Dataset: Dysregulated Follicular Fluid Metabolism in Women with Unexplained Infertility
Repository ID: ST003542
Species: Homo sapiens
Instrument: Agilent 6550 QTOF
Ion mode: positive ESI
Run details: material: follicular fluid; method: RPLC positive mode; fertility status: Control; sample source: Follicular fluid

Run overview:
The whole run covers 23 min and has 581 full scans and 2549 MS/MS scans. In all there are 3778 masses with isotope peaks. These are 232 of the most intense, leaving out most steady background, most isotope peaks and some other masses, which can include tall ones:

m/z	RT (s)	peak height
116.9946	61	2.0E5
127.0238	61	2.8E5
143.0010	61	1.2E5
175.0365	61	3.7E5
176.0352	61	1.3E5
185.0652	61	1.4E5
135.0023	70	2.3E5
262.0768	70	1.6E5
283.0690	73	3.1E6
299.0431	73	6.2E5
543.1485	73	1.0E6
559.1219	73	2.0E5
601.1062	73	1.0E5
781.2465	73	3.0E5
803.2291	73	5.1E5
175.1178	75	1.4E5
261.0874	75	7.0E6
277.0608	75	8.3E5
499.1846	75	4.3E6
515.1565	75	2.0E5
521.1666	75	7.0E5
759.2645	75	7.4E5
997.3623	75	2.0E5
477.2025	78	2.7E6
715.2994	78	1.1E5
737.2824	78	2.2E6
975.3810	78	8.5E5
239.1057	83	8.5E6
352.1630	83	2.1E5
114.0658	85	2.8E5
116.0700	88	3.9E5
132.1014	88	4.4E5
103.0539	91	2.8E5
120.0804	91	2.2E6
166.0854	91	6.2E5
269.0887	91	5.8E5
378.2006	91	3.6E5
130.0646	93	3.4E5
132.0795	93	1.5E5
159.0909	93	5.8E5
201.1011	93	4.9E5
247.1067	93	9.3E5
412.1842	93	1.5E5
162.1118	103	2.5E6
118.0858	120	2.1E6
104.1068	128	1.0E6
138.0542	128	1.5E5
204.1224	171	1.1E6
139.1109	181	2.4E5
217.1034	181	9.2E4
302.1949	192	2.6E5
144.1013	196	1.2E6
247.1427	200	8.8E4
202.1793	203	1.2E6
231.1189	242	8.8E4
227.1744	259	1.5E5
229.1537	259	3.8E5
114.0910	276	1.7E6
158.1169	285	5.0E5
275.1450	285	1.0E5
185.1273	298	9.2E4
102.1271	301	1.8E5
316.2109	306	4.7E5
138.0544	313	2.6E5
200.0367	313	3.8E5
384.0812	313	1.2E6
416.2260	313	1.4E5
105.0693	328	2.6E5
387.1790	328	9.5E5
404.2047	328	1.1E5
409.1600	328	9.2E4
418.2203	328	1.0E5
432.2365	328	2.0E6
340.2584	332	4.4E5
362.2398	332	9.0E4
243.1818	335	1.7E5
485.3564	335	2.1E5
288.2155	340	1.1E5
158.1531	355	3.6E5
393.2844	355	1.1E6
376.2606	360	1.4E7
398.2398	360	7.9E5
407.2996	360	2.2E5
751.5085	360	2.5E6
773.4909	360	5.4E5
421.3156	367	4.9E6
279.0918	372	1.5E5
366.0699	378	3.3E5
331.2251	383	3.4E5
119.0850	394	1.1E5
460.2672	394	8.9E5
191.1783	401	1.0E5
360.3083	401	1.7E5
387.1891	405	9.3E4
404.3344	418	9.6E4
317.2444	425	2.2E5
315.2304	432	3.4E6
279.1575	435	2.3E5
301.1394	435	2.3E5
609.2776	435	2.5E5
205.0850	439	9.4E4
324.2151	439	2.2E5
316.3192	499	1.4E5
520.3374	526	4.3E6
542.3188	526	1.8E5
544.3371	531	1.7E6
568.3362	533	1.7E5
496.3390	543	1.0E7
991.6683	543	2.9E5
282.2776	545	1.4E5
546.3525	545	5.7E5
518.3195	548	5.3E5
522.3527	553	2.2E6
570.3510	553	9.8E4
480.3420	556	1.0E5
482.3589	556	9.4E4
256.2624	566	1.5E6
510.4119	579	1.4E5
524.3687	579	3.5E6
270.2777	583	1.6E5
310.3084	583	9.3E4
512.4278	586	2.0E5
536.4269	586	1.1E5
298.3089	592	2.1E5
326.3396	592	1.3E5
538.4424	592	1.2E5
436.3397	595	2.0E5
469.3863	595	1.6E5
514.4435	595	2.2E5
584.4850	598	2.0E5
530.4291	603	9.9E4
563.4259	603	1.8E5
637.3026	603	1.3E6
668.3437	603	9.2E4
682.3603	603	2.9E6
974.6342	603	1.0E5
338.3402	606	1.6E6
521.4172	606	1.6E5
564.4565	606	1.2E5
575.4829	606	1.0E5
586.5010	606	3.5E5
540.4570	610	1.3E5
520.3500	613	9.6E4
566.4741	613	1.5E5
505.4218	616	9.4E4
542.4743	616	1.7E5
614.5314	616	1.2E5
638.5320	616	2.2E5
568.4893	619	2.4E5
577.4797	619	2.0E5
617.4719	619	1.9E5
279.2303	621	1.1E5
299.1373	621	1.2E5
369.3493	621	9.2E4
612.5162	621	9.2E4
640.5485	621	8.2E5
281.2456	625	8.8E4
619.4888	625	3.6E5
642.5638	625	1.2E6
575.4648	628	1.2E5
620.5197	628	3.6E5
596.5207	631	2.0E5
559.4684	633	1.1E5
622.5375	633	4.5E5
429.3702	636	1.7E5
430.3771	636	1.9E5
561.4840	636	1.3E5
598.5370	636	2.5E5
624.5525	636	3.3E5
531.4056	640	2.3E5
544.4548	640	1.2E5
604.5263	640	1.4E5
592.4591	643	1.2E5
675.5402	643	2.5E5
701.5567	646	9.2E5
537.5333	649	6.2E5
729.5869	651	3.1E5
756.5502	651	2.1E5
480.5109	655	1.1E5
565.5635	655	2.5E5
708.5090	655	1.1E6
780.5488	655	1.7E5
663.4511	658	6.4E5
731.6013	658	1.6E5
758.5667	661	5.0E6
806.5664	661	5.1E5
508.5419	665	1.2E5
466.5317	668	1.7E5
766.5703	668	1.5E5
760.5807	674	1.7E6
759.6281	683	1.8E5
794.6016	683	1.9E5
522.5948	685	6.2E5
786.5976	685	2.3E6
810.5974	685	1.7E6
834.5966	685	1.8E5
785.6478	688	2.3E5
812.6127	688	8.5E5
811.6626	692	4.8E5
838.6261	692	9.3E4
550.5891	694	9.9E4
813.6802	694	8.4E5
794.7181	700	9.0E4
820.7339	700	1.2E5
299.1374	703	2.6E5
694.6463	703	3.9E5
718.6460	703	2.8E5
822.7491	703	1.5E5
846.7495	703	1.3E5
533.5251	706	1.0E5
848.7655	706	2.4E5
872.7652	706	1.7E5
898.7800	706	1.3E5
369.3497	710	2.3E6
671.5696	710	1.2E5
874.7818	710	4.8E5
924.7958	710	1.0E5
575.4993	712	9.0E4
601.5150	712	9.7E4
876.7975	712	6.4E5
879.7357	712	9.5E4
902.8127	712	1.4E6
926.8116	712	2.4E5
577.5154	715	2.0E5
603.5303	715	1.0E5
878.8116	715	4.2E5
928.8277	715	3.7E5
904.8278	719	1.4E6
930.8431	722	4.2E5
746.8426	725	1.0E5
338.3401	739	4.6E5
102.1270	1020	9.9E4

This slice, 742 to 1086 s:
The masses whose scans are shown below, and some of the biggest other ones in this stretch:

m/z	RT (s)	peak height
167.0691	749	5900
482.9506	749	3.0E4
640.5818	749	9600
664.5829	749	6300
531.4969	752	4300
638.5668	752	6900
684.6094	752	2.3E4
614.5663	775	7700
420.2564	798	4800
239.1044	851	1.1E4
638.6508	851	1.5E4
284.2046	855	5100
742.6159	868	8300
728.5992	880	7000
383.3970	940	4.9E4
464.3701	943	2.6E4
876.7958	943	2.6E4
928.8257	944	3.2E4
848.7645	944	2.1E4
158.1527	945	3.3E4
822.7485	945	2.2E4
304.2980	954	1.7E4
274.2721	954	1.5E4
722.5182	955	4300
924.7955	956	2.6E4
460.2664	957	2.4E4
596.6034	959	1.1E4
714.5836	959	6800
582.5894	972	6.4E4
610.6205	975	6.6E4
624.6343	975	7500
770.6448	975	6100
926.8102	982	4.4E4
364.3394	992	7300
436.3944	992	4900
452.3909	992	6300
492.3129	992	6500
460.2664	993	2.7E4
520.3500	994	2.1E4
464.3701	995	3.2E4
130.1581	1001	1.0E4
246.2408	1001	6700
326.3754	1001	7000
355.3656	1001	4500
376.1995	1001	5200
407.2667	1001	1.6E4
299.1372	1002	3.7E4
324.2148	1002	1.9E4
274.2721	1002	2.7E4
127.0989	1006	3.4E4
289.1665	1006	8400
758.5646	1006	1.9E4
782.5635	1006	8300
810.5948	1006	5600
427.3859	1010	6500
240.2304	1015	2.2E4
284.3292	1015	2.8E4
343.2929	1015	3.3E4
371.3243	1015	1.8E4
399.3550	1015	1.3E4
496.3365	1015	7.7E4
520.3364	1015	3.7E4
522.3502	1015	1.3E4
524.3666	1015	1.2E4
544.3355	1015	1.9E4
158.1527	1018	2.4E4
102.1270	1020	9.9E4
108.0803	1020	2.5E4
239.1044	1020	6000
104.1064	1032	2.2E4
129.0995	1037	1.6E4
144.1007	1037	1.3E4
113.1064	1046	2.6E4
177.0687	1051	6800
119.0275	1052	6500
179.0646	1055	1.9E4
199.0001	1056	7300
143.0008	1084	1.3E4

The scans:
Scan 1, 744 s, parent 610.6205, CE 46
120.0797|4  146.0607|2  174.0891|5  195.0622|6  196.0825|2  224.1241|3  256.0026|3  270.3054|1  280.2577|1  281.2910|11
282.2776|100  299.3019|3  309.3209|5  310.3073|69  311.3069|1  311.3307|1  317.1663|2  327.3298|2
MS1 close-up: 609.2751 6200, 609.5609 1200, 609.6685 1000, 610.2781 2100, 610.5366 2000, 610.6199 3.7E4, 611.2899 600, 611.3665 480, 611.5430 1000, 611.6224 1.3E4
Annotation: Tentative formulas, best first: C38H80N3O2+ 0.47.

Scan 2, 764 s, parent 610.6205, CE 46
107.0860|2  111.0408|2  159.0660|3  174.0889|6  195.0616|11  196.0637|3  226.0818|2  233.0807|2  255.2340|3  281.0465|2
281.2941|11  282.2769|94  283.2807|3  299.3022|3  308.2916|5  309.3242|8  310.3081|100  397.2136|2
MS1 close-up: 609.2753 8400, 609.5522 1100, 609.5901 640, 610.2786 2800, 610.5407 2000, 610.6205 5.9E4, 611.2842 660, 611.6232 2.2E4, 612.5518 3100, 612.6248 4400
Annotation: Tentative formulas, best first: C38H80N3O2+ 0.51. If C38H80N3O2+: peaks explained: 310.3081 C20H40NO+, 309.3242 C20H41N2+, 308.2916 C20H38NO+, 282.2769 C18H36NO+.

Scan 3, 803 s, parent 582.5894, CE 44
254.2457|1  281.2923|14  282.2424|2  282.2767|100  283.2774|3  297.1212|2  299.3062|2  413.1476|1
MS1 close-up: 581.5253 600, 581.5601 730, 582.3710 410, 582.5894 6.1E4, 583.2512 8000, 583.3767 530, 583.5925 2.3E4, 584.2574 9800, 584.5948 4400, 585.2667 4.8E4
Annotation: Ion formula probably C36H76N3O2+.
Structure candidates for C36H72N2O2 [M+NH4]+, most likely first: N-[2-(hexadecanoylamino)ethyl]octadecanamide, CCCCCCCCCCCCCCCCCC(=O)NCCNC(=O)CCCCCCCCCCCCCCC, p=0.43; other, p=0.57
Peak assignments: 282.2767 = C18H36NO+; 281.2923 = C18H37N2+

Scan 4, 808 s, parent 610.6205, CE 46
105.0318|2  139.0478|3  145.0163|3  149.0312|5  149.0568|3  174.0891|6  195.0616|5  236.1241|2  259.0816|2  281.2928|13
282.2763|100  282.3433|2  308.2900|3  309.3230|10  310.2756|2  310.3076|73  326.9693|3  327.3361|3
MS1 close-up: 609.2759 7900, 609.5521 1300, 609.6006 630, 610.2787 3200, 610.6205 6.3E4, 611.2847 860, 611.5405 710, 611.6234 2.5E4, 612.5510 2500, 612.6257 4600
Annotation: Ion formula probably C38H80N3O2+. This ion alone may not settle the call.
Peak assignments: 310.3076 = C20H40NO+; 309.3230 = C20H41N2+; 282.2763 = C18H36NO+; 281.2928 = C18H37N2+

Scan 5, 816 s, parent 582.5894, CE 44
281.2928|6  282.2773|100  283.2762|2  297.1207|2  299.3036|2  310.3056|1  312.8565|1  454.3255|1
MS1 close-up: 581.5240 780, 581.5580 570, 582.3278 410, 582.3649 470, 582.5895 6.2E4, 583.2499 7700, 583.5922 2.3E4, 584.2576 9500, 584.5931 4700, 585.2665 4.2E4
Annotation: Ion formula probably C36H76N3O2+.
Structure candidates for C36H72N2O2 [M+NH4]+, most likely first: N-[2-(hexadecanoylamino)ethyl]octadecanamide, CCCCCCCCCCCCCCCCCC(=O)NCCNC(=O)CCCCCCCCCCCCCCC, p=0.43; other, p=0.57
Peak assignments: 282.2773 = C18H36NO+; 281.2928 = C18H37N2+

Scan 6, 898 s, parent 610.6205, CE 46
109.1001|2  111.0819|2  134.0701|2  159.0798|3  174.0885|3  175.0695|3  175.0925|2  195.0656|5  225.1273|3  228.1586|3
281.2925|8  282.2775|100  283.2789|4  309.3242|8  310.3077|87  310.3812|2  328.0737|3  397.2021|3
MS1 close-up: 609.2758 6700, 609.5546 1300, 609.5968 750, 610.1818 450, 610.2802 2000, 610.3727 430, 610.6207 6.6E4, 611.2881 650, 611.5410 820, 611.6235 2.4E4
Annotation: Ion formula probably C38H80N3O2+. This ion alone may not settle the call.
Peak assignments: 310.3077 = C20H40NO+; 309.3242 = C20H41N2+; 282.2775 = C18H36NO+; 281.2925 = C18H37N2+

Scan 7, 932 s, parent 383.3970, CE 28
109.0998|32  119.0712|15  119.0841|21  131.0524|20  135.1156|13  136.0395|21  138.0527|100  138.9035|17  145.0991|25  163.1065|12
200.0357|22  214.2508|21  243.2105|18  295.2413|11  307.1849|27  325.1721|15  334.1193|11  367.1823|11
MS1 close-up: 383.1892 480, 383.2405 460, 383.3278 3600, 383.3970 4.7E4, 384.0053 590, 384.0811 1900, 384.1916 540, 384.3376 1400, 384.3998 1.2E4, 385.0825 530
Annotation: Fragments with one fitting formula: 163.1065 C6H15N2O3+, 135.1156 C10H15+, 119.0841 C9H11+.

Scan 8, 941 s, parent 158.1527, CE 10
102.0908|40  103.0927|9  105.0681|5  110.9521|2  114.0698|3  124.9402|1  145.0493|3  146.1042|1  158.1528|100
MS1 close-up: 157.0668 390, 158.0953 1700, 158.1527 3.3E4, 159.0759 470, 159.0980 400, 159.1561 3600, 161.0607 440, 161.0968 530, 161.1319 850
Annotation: C9H20NO+; most likely C9H19NO as [M+H]+. No structure assigned. A better scan would help confirm this.
Structure candidates for C9H19NO [M+H]+, most likely first: N-(2-methylpropyl)pentanamide, CCCCC(=O)NCC(C)C, p=0.05; N,N-dibutylformamide, CCCCN(C=O)CCCC, p=0.03; 3-methyl-N-(2-methylpropyl)butanamide, CC(C)CNC(=O)CC(C)C, p=0.03; other, p=0.89
Peak assignments: 158.1528 = C9H20NO+ (precursor); 102.0908 = C5H12NO+ (C4H8 lost)

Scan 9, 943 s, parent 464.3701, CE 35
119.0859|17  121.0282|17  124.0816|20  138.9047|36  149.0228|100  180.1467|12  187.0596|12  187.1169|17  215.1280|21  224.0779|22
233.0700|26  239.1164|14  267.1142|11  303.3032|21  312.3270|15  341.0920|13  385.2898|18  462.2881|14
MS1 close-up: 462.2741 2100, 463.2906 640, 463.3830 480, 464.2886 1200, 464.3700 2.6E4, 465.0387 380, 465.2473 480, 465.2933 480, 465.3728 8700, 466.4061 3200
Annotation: Ion formula probably C28H50NO4+. A better scan would help confirm this.

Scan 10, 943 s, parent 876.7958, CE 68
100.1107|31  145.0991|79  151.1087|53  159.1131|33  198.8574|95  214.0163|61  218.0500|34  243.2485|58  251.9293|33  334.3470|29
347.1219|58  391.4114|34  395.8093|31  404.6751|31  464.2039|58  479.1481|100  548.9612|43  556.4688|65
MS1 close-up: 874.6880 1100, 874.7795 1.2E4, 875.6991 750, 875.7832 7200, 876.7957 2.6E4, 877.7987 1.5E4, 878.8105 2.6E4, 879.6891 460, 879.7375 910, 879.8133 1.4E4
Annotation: Ion formula probably C55H106NO6+. A better scan would help confirm this. Much of the strong signal is not assigned to this ion.

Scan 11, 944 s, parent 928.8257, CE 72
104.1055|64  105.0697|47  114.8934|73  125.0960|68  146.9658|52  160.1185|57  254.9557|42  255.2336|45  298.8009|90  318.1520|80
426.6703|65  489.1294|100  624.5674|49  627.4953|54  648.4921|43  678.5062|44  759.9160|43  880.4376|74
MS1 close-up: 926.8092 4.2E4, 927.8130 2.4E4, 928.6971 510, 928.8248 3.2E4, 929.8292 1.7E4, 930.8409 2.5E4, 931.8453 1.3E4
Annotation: Ion formula probably C59H110NO6+. Much of the strong signal is not assigned to this ion.

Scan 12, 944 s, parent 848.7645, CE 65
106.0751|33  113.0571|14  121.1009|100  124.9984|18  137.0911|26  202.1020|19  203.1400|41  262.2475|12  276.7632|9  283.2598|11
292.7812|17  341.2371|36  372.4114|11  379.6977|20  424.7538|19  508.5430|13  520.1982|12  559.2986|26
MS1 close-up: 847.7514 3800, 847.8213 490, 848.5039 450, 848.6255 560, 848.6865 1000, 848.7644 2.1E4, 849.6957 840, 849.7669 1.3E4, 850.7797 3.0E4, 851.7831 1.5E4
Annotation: Ion formula probably C53H102NO6+. Much of the strong signal is not assigned to this ion.

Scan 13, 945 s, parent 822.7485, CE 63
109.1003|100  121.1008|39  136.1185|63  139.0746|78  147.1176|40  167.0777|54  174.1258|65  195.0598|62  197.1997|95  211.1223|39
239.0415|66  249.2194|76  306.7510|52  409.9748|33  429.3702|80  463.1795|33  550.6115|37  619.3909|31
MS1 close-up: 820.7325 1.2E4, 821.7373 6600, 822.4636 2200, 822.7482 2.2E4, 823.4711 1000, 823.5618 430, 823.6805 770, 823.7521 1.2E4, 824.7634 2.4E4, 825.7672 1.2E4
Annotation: Ion formula probably C51H100NO6+. A better scan would help confirm this.

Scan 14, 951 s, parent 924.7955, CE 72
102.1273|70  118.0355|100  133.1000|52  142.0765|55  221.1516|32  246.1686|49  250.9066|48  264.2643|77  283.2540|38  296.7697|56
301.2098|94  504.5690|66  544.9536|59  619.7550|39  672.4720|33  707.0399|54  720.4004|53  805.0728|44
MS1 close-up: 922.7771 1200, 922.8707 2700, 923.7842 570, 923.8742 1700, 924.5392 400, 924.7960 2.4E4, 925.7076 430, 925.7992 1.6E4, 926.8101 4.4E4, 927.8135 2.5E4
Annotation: Ion formula probably C57H107NNaO6+. This ion alone may not settle the call. Much of the strong signal is not assigned to this ion.

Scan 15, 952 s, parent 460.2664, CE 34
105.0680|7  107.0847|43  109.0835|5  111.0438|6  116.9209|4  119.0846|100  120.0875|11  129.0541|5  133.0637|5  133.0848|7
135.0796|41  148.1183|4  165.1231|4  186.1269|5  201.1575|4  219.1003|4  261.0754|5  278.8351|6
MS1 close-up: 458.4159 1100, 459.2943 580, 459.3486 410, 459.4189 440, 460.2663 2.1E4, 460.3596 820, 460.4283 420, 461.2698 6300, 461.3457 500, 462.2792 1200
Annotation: Ion formula probably C26H38NO6+.
Peak assignments: 186.1269 = C13H16N+; 135.0796 = C9H11O+; 133.0637 = C9H9O+; 129.0541 = C6H9O3+; 119.0846 = C9H11+; 111.0438 = C6H7O2+; 107.0847 = C8H11+

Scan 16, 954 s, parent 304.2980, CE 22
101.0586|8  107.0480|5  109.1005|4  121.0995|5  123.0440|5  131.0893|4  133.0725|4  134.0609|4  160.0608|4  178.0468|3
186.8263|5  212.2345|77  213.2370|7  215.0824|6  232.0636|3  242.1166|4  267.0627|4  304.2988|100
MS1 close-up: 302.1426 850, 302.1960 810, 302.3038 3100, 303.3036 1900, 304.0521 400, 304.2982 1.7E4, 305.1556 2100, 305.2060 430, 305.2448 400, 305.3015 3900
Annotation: Ion formula probably C21H38N+.

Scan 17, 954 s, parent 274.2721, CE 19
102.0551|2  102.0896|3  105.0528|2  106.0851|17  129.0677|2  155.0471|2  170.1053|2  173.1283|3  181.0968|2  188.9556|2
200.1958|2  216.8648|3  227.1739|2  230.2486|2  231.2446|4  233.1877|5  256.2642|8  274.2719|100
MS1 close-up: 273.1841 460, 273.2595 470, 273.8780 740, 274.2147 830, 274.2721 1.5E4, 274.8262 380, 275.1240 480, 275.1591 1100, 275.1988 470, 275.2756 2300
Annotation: Ion formula probably C16H36NO2+.

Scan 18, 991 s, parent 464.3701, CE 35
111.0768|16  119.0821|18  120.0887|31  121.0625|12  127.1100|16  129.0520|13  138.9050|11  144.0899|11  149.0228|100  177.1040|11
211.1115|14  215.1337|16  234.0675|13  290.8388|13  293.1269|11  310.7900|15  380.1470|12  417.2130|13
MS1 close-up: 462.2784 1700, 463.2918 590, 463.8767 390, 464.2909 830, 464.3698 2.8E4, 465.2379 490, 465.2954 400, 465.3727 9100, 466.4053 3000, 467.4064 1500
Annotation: Ion formula probably C28H50NO4+. A better scan would help confirm this. Much of the strong signal is not assigned to this ion.

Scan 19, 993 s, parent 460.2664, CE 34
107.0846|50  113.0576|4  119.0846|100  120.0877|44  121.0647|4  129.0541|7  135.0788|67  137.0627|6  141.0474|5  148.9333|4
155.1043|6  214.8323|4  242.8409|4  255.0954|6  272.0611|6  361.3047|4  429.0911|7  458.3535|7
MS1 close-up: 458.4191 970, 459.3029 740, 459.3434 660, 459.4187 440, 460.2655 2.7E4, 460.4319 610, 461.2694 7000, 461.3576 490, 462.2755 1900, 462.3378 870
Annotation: Composition C26H38NO6+; not identified further. A better scan would help confirm this.
Peak assignments: 135.0788 = C9H11O+; 129.0541 = C6H9O3+; 119.0846 = C9H11+; 107.0846 = C8H11+

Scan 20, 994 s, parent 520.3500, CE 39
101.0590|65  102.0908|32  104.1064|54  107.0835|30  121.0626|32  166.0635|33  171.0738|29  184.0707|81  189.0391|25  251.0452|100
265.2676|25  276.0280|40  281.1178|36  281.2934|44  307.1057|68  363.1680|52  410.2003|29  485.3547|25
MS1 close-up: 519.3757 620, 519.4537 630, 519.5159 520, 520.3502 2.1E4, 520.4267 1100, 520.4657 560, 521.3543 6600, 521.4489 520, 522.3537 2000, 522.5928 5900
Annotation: Fragments with one fitting formula: 104.1064 C5H14NO+, 102.0908 C5H12NO+, 101.0590 C5H9O2+. Possible markers: 104.1064 (choline).

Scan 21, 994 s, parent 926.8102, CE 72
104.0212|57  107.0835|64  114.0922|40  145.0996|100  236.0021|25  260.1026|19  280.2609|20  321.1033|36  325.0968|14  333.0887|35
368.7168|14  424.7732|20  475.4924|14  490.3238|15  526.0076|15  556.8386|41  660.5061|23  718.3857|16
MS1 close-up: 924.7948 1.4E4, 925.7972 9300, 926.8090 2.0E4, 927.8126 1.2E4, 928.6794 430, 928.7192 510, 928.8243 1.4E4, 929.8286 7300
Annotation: Ion formula probably C59H108NO6+. Much of the strong signal is not assigned to this ion.

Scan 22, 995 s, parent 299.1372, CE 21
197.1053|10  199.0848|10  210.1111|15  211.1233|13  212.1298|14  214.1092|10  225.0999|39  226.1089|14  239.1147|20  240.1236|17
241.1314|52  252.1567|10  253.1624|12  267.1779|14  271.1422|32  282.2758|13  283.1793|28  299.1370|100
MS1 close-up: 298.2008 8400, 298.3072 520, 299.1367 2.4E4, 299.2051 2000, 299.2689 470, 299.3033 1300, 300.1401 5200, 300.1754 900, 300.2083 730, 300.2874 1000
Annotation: Ion formula probably C17H19N2O3+.
Peak assignments: 299.1370 = C17H19N2O3+ (precursor); 271.1422 = C16H19N2O2+ (CO lost); 241.1314 = C15H17N2O+ (C2H2O2 lost); 240.1236 = C15H16N2O+•; 226.1089 = C14H14N2O+•; 225.0999 = C14H13N2O+ (C3H6O2 lost); 214.1092 = C13H14N2O+•; 212.1298 = C14H16N2+•; 210.1111 = C11H16NO3+ (C6H3N lost); 199.0848 = C12H11N2O+; 197.1053 = C13H13N2+

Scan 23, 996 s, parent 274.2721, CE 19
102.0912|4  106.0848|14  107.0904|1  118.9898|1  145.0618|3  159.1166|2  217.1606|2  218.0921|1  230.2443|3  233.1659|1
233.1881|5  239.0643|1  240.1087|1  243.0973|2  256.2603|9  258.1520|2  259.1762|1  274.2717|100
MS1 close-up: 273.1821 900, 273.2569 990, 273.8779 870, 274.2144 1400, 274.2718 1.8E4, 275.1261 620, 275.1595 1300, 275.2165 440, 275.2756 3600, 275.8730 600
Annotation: Ion formula probably C16H36NO2+.

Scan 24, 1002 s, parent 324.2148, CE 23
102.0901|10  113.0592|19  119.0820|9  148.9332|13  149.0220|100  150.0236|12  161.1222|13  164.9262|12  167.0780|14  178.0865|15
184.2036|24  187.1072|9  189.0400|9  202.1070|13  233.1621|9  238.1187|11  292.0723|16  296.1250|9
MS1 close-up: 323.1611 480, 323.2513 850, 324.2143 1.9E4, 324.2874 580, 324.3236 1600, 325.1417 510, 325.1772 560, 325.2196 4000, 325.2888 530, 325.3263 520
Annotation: Ion formula probably C18H30NO4+. Class: Benzene and substituted derivatives.
Peak assignments: 238.1187 = C13H18O4+•; 184.2036 = C12H26N+; 149.0220 = C8H5O3+; 113.0592 = C6H9O2+; 102.0901 = C5H12NO+

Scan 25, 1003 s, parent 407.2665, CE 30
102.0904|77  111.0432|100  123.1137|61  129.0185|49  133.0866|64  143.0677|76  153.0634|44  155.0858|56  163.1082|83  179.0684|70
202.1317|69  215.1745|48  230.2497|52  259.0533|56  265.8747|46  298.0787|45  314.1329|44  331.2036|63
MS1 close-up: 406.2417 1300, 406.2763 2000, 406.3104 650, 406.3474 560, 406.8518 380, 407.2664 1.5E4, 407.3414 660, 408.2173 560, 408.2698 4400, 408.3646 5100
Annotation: Fragments with one fitting formula: 111.0432 C6H7O2+, 102.0904 C5H12NO+.

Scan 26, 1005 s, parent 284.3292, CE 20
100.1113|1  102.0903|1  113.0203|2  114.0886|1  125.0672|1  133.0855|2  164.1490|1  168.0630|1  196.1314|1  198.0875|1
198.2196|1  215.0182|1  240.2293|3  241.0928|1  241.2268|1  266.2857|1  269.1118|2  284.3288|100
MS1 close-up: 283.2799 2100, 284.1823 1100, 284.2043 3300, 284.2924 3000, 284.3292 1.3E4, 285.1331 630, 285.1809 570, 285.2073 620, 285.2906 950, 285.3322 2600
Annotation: Fragments with one fitting formula: 100.1113 C6H14N+.

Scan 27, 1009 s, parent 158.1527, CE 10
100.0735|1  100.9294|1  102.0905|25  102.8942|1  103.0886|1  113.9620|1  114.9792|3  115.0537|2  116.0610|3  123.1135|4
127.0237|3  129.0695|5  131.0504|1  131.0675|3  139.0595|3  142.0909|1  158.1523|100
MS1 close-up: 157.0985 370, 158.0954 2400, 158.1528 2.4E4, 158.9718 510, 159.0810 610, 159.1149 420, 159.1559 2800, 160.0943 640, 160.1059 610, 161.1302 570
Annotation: C9H20NO+; most likely C9H19NO as [M+H]+. No structure assigned. A better scan would help confirm this.
Peak assignments: 158.1523 = C9H20NO+ (precursor); 102.0905 = C5H12NO+ (C4H8 lost)

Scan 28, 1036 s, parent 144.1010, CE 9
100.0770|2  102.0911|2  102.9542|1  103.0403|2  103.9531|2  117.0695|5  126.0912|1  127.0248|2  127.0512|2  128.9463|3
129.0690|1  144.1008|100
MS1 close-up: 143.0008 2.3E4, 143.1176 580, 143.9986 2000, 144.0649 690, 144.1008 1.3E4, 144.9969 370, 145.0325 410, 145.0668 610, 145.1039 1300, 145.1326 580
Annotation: Ion formula probably C7H14NO2+.

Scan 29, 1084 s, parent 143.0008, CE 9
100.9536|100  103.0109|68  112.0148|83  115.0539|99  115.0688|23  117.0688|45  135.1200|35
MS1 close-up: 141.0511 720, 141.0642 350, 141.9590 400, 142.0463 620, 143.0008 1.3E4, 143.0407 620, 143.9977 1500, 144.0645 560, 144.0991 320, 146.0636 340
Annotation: Neutral losses: C3H6 to 100.9536.

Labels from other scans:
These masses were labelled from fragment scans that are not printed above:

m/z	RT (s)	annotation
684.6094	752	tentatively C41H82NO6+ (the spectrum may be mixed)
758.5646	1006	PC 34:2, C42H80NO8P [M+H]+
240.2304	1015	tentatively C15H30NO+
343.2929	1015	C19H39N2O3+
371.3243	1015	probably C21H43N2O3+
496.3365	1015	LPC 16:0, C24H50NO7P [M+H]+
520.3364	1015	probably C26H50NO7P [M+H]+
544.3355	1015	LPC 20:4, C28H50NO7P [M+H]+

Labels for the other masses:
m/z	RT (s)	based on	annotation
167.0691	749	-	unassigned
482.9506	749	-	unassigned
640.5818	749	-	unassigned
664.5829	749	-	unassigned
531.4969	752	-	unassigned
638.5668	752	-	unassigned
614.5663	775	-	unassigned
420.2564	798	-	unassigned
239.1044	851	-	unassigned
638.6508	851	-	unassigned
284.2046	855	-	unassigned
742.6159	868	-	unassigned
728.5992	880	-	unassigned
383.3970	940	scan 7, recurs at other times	unassigned (perhaps background, or a peak's tail)
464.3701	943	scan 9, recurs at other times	tentatively C28H50NO4+ (perhaps background, or a peak's tail)
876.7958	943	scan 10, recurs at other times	tentatively C55H106NO6+ (the spectrum may be mixed) (perhaps background, or a peak's tail)
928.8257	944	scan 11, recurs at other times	tentatively C59H110NO6+ (the spectrum may be mixed) (perhaps background, or a peak's tail)
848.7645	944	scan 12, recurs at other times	tentatively C53H102NO6+ (the spectrum may be mixed) (perhaps background, or a peak's tail)
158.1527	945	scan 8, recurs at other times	probably C9H19NO [M+H]+ (perhaps background, or a peak's tail)
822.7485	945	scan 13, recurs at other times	tentatively C51H100NO6+ (perhaps background, or a peak's tail)
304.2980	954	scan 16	tentatively C21H38N+
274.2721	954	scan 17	tentatively C16H36NO2+
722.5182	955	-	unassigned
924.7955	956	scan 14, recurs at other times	tentatively C57H107NNaO6+ (the spectrum may be mixed) (perhaps background, or a peak's tail)
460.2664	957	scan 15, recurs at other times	tentatively C26H38NO6+ (perhaps background, or a peak's tail)
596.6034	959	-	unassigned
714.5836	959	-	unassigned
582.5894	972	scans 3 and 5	tentatively C36H76N3O2+
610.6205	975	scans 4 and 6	tentatively C38H80N3O2+
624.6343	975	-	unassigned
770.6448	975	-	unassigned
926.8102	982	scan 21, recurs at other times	tentatively C59H108NO6+ (the spectrum may be mixed) (perhaps background, or a peak's tail)
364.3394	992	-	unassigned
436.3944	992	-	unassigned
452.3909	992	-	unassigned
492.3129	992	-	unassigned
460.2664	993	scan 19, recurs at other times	probably C26H38NO6+ (perhaps background, or a peak's tail)
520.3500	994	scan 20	unassigned
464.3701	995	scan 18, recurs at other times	tentatively C28H50NO4+ (the spectrum may be mixed) (perhaps background, or a peak's tail)
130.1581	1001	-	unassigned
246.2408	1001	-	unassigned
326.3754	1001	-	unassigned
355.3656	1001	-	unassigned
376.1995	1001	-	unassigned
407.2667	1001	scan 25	unassigned
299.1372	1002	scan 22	tentatively C17H19N2O3+
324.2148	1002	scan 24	tentatively C18H30NO4+
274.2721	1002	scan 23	tentatively C16H36NO2+
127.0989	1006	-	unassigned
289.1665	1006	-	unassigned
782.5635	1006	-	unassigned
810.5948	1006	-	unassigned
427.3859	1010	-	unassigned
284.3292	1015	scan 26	unassigned
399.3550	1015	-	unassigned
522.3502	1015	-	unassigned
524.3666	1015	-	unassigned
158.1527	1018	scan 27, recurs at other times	probably C9H19NO [M+H]+ (perhaps background, or a peak's tail)
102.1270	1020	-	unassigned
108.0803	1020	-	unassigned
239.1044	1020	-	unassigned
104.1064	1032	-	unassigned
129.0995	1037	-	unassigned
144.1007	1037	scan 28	tentatively C7H14NO2+
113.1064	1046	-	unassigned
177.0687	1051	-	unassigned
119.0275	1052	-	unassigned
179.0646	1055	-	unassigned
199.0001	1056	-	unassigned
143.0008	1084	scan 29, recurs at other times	unassigned (perhaps background, or a peak's tail)